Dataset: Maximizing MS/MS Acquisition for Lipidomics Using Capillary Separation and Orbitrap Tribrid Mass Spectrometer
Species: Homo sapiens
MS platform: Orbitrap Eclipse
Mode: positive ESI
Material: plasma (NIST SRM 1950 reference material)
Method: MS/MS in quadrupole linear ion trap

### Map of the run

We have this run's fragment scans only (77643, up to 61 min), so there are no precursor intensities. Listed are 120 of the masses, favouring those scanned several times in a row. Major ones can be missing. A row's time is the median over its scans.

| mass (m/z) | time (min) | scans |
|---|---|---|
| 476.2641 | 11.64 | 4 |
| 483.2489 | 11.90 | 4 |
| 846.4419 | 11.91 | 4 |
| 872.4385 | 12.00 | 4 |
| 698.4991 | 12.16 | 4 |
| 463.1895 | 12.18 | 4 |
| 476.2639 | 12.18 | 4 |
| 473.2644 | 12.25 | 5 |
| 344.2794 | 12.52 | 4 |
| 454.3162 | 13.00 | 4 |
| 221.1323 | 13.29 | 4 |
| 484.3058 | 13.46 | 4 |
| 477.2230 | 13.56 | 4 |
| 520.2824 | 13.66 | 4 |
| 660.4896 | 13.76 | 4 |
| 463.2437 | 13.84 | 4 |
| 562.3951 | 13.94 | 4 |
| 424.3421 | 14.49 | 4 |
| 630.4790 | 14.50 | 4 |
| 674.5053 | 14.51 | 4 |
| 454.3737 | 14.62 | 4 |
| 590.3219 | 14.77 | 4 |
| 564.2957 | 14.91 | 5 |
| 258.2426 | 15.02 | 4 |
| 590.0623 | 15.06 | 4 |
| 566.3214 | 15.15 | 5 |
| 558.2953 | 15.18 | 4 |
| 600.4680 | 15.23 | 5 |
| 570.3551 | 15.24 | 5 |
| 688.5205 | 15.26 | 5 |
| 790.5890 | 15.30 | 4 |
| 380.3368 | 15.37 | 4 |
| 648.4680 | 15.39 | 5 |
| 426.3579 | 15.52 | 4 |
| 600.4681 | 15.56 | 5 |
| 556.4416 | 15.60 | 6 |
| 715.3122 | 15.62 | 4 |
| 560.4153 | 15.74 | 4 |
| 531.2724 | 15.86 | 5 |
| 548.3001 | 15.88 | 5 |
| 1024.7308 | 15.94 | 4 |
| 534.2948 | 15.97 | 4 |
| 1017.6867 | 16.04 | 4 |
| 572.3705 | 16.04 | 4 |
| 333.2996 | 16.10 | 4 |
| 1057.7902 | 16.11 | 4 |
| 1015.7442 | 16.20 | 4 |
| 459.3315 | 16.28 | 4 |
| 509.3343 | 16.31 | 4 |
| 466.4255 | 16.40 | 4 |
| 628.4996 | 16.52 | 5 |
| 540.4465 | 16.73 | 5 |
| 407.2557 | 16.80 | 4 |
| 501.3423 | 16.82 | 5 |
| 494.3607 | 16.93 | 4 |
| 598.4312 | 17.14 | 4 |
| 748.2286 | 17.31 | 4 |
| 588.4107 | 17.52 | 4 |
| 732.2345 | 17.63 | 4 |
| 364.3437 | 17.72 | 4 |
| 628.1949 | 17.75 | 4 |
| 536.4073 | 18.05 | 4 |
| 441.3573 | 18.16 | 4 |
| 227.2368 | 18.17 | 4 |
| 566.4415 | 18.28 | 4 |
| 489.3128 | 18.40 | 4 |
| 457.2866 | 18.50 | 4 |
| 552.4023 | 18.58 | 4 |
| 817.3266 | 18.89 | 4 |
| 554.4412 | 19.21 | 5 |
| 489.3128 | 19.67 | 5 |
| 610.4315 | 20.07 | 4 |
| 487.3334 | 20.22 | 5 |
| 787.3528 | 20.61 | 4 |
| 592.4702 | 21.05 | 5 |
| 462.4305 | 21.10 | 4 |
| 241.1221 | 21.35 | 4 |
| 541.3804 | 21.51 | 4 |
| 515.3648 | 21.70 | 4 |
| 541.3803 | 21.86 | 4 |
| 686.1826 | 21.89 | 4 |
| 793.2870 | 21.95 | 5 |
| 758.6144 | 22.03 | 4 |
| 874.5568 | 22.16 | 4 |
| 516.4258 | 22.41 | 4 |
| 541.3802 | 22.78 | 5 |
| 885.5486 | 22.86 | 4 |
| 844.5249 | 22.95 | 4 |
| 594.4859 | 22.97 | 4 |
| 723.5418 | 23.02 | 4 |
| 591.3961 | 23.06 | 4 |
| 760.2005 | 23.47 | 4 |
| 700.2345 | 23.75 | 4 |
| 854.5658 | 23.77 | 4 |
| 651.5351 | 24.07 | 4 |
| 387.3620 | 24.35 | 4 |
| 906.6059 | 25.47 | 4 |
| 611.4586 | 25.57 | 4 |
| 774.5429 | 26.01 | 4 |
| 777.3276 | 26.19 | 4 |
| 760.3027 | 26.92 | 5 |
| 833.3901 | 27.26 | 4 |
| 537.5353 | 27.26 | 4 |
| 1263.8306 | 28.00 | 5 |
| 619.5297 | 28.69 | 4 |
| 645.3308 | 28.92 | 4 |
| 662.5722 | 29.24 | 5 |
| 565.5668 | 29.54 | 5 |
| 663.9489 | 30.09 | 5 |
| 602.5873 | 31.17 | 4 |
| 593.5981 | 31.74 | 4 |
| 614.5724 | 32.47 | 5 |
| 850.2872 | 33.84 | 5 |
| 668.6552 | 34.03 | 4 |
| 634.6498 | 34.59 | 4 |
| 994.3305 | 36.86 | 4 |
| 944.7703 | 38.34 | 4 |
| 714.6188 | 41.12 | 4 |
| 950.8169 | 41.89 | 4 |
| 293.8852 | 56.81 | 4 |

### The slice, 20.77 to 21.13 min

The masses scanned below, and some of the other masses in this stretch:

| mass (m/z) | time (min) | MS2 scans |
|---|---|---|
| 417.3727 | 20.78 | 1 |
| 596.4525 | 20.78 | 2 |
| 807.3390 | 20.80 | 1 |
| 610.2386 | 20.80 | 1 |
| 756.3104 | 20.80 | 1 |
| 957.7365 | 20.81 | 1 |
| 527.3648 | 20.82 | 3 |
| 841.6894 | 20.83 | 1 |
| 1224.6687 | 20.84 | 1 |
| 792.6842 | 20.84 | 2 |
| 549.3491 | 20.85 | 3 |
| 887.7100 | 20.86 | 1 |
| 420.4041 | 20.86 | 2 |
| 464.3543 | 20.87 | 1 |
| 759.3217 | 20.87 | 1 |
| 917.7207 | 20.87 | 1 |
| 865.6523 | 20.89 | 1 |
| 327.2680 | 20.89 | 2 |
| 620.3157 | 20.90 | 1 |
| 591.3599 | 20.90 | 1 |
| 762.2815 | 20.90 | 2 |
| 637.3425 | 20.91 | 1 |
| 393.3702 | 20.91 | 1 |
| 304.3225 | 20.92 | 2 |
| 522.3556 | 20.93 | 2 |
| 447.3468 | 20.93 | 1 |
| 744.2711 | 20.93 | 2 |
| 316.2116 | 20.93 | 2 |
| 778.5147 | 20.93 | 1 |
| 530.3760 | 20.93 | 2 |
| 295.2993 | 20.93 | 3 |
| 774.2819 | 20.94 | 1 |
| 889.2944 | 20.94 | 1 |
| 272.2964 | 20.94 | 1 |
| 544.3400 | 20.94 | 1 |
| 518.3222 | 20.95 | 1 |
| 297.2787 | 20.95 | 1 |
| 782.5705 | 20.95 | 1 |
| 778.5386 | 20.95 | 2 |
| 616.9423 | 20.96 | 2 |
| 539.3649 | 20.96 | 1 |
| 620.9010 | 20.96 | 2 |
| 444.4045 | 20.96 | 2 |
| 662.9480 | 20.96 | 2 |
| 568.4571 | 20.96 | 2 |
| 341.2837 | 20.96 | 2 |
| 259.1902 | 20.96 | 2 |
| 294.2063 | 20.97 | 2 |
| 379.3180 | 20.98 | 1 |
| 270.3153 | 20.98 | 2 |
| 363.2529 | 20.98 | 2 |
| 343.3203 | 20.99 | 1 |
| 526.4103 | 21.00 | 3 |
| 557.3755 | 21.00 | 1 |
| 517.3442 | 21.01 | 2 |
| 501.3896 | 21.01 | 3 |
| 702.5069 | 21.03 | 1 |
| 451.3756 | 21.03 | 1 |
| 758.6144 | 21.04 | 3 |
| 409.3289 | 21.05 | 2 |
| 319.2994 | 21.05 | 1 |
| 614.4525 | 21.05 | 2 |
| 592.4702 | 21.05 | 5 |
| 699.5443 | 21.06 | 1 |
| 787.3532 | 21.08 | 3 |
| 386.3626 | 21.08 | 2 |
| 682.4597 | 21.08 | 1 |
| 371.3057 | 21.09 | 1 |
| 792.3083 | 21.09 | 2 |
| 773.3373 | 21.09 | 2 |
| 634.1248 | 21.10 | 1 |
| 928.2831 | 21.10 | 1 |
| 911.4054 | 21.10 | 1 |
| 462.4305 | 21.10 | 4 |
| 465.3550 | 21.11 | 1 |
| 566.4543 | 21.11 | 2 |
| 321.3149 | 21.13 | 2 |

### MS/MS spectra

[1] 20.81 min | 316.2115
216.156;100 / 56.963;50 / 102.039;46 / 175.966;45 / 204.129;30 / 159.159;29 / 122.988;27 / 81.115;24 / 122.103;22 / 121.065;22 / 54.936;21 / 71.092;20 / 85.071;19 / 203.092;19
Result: Ion formula probably C16H30NO5+.

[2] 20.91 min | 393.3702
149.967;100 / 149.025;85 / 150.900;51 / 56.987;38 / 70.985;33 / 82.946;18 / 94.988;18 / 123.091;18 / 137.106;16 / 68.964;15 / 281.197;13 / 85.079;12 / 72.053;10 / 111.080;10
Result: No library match. No confident formula.

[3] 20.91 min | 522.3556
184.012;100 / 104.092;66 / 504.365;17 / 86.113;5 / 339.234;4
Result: Composition C26H53NO7P+; not identified further. Confidence 0.95. Class: Glycerophospholipids. A better scan would help confirm this.

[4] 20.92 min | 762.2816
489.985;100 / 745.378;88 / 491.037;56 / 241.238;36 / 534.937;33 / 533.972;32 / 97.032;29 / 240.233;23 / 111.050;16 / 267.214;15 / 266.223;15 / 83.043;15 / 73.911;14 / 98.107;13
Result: Ion formula probably C33H48NO19+. Some main peaks are unassigned, so the spectrum may be mixed.

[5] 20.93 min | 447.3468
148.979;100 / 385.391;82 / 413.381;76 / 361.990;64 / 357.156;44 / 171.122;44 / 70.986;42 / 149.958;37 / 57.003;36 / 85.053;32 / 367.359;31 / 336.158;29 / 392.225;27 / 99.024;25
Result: Ion formula probably C28H47O4+. Some main peaks are unassigned, so the spectrum may be mixed.

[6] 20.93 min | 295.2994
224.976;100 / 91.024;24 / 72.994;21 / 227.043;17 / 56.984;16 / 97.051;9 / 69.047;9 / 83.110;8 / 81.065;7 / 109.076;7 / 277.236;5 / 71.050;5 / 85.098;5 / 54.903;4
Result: Ion formula probably C20H39O+. A better scan would help confirm this. Some main peaks are unassigned, so the spectrum may be mixed.

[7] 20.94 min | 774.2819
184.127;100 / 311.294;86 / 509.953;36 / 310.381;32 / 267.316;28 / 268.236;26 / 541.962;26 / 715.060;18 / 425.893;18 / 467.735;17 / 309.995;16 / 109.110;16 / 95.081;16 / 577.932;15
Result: Ion formula probably C34H48NO19+. Some main peaks are unassigned, so the spectrum may be mixed.

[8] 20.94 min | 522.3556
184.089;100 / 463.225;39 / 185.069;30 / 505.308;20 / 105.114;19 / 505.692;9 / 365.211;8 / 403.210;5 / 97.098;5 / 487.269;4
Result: Composition C26H53NO7P+; not identified further. A better scan would help confirm this.

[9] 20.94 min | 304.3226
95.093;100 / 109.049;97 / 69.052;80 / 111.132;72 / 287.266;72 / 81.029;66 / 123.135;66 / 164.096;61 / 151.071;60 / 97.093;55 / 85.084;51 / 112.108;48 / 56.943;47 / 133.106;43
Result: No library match. No confident formula.

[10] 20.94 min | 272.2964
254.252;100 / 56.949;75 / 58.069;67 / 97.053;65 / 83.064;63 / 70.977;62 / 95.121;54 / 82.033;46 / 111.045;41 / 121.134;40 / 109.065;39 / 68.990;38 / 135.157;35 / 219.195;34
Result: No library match. No confident formula.

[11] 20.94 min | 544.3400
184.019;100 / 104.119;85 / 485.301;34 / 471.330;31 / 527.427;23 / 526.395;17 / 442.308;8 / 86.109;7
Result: Composition C28H51NO7P+; not identified further. A better scan would help confirm this. Some main peaks are unassigned, so the spectrum may be mixed.

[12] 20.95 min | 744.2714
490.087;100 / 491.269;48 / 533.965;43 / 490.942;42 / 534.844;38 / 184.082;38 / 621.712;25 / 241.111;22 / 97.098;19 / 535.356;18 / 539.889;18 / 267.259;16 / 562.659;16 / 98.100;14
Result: Ion formula probably C33H46NO18+. A better scan would help confirm this. Some main peaks are unassigned, so the spectrum may be mixed.

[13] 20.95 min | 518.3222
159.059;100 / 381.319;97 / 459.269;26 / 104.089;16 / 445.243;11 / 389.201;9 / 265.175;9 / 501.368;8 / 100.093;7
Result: Composition C24H50NNaO7P+; not identified further. This ion alone may not settle the call.

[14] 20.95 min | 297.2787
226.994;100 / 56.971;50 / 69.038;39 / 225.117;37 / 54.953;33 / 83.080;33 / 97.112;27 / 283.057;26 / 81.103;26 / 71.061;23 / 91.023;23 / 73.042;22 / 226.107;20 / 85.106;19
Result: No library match. No confident formula.

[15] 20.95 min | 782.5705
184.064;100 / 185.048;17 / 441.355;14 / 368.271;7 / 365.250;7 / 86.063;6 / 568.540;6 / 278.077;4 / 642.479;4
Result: Ion formula probably C44H81NO8P+. Confidence 0.85. Class: Glycerophospholipids.
Peak assignments:
- 278.077 C10H17NO6P+
- 441.355 C26H49O5+

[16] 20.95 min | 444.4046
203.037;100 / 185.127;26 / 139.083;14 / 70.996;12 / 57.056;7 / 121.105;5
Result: Ion formula probably C26H54NO4+. A better scan would help confirm this.

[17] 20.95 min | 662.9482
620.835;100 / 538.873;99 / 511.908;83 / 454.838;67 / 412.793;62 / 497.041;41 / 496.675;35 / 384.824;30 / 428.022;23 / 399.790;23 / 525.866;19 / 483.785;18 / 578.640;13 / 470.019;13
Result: Likely inorganic or metal-containing ion. Confidence 0.65.

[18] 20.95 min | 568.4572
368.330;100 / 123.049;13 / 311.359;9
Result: Ion formula probably C33H62NO6+. A better scan would help confirm this.

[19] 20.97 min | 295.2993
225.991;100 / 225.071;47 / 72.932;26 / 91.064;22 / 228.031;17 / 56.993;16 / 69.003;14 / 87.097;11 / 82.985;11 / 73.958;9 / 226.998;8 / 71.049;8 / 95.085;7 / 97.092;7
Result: Ion formula probably C20H39O+. A better scan would help confirm this. Some main peaks are unassigned, so the spectrum may be mixed.

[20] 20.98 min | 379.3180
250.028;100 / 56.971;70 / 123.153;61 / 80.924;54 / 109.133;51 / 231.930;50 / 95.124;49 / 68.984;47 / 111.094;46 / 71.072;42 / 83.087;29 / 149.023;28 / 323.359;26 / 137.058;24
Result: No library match. No confident formula.

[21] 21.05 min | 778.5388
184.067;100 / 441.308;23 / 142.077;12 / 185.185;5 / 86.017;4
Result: Ion formula probably C44H77NO8P+. Some main peaks are unassigned, so the spectrum may be mixed.

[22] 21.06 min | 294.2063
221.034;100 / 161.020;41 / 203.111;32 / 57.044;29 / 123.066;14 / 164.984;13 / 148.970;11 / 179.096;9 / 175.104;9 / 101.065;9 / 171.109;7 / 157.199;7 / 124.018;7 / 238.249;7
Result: Ion formula probably C17H28NO3+. Some main peaks are unassigned, so the spectrum may be mixed.

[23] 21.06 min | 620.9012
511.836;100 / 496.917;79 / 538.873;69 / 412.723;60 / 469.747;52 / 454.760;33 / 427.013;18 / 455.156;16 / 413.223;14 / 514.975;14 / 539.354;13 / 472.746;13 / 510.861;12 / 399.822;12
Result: Likely inorganic or metal-containing ion. Confidence 0.65.

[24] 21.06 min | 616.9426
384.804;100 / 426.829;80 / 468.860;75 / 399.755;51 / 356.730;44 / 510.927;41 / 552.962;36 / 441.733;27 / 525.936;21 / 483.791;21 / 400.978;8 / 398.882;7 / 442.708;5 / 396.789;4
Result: Likely inorganic or metal-containing ion. Confidence 0.65.

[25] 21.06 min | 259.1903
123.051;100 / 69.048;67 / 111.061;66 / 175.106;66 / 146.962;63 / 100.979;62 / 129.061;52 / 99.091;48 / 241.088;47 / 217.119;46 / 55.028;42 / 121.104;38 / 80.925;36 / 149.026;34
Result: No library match. No confident formula.

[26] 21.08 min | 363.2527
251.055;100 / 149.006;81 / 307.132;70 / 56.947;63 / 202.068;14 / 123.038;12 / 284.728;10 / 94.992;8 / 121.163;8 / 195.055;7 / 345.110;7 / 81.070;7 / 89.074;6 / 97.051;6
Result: Ion formula probably C22H35O4+. Some main peaks are unassigned, so the spectrum may be mixed.

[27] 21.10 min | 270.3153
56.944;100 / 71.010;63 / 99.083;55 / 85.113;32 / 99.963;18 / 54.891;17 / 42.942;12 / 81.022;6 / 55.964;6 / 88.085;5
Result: Ion formula probably C18H40N+. Some main peaks are unassigned, so the spectrum may be mixed.

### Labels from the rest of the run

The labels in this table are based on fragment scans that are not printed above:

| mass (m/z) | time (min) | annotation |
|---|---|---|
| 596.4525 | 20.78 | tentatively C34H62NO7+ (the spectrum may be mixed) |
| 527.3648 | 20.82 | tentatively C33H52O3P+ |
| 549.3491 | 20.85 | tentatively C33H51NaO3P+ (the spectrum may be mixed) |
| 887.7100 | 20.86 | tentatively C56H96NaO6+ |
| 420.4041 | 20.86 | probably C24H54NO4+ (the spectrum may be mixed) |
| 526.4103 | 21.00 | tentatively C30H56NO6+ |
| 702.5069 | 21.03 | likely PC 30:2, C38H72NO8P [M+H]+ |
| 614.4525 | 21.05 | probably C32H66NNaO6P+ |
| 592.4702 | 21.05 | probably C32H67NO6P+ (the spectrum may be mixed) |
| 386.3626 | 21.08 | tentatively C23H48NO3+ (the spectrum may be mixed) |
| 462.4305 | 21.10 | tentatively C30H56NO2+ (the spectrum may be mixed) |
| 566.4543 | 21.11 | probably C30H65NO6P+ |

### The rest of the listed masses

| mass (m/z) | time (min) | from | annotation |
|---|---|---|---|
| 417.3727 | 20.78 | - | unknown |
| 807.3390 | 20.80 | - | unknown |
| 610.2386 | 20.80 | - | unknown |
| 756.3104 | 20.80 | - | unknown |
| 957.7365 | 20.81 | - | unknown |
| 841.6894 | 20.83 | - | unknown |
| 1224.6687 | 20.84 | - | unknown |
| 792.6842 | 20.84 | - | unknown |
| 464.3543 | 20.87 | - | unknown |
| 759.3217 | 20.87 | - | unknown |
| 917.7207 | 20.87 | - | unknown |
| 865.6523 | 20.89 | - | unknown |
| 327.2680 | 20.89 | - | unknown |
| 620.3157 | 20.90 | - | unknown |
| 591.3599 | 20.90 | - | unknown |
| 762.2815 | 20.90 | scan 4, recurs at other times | tentatively C33H48NO19+ (the spectrum may be mixed) (perhaps background, or a peak's tail) |
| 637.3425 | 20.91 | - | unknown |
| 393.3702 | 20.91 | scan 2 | unknown |
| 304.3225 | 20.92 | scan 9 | unknown |
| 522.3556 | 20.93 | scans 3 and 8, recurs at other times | probably C26H53NO7P+ (perhaps background, or a peak's tail) |
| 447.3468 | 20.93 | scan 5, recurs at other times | tentatively C28H47O4+ (the spectrum may be mixed) (perhaps background, or a peak's tail) |
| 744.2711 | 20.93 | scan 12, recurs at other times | tentatively C33H46NO18+ (the spectrum may be mixed) (perhaps background, or a peak's tail) |
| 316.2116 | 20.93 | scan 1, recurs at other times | tentatively C16H30NO5+ (perhaps background, or a peak's tail) |
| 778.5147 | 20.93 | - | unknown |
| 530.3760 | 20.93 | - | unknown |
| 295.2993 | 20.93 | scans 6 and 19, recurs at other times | tentatively C20H39O+ (the spectrum may be mixed) (perhaps background, or a peak's tail) |
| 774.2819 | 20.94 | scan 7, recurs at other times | tentatively C34H48NO19+ (the spectrum may be mixed) (perhaps background, or a peak's tail) |
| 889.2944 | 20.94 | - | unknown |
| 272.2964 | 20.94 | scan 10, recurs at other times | unknown (perhaps background, or a peak's tail) |
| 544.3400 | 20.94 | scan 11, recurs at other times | probably C28H51NO7P+ (the spectrum may be mixed) (perhaps background, or a peak's tail) |
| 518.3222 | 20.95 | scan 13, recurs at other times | probably C24H50NNaO7P+ (perhaps background, or a peak's tail) |
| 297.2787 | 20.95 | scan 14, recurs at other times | unknown (perhaps background, or a peak's tail) |
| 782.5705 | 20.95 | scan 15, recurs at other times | tentatively C44H81NO8P+ (perhaps background, or a peak's tail) |
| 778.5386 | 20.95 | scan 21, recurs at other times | tentatively C44H77NO8P+ (the spectrum may be mixed) (perhaps background, or a peak's tail) |
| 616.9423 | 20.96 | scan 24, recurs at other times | probably an inorganic or metal-containing ion (perhaps background, or a peak's tail) |
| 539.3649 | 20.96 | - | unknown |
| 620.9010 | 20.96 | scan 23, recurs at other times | probably an inorganic or metal-containing ion (perhaps background, or a peak's tail) |
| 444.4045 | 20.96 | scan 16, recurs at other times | tentatively C26H54NO4+ (perhaps background, or a peak's tail) |
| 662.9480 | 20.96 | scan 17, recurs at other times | probably an inorganic or metal-containing ion (perhaps background, or a peak's tail) |
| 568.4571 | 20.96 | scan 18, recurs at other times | tentatively C33H62NO6+ (perhaps background, or a peak's tail) |
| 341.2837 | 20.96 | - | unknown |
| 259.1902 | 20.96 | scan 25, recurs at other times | unknown (perhaps background, or a peak's tail) |
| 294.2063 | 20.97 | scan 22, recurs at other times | tentatively C17H28NO3+ (the spectrum may be mixed) (perhaps background, or a peak's tail) |
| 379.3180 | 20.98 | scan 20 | unknown |
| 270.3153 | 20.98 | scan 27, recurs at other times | tentatively C18H40N+ (the spectrum may be mixed) (perhaps background, or a peak's tail) |
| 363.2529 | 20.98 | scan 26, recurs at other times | tentatively C22H35O4+ (the spectrum may be mixed) (perhaps background, or a peak's tail) |
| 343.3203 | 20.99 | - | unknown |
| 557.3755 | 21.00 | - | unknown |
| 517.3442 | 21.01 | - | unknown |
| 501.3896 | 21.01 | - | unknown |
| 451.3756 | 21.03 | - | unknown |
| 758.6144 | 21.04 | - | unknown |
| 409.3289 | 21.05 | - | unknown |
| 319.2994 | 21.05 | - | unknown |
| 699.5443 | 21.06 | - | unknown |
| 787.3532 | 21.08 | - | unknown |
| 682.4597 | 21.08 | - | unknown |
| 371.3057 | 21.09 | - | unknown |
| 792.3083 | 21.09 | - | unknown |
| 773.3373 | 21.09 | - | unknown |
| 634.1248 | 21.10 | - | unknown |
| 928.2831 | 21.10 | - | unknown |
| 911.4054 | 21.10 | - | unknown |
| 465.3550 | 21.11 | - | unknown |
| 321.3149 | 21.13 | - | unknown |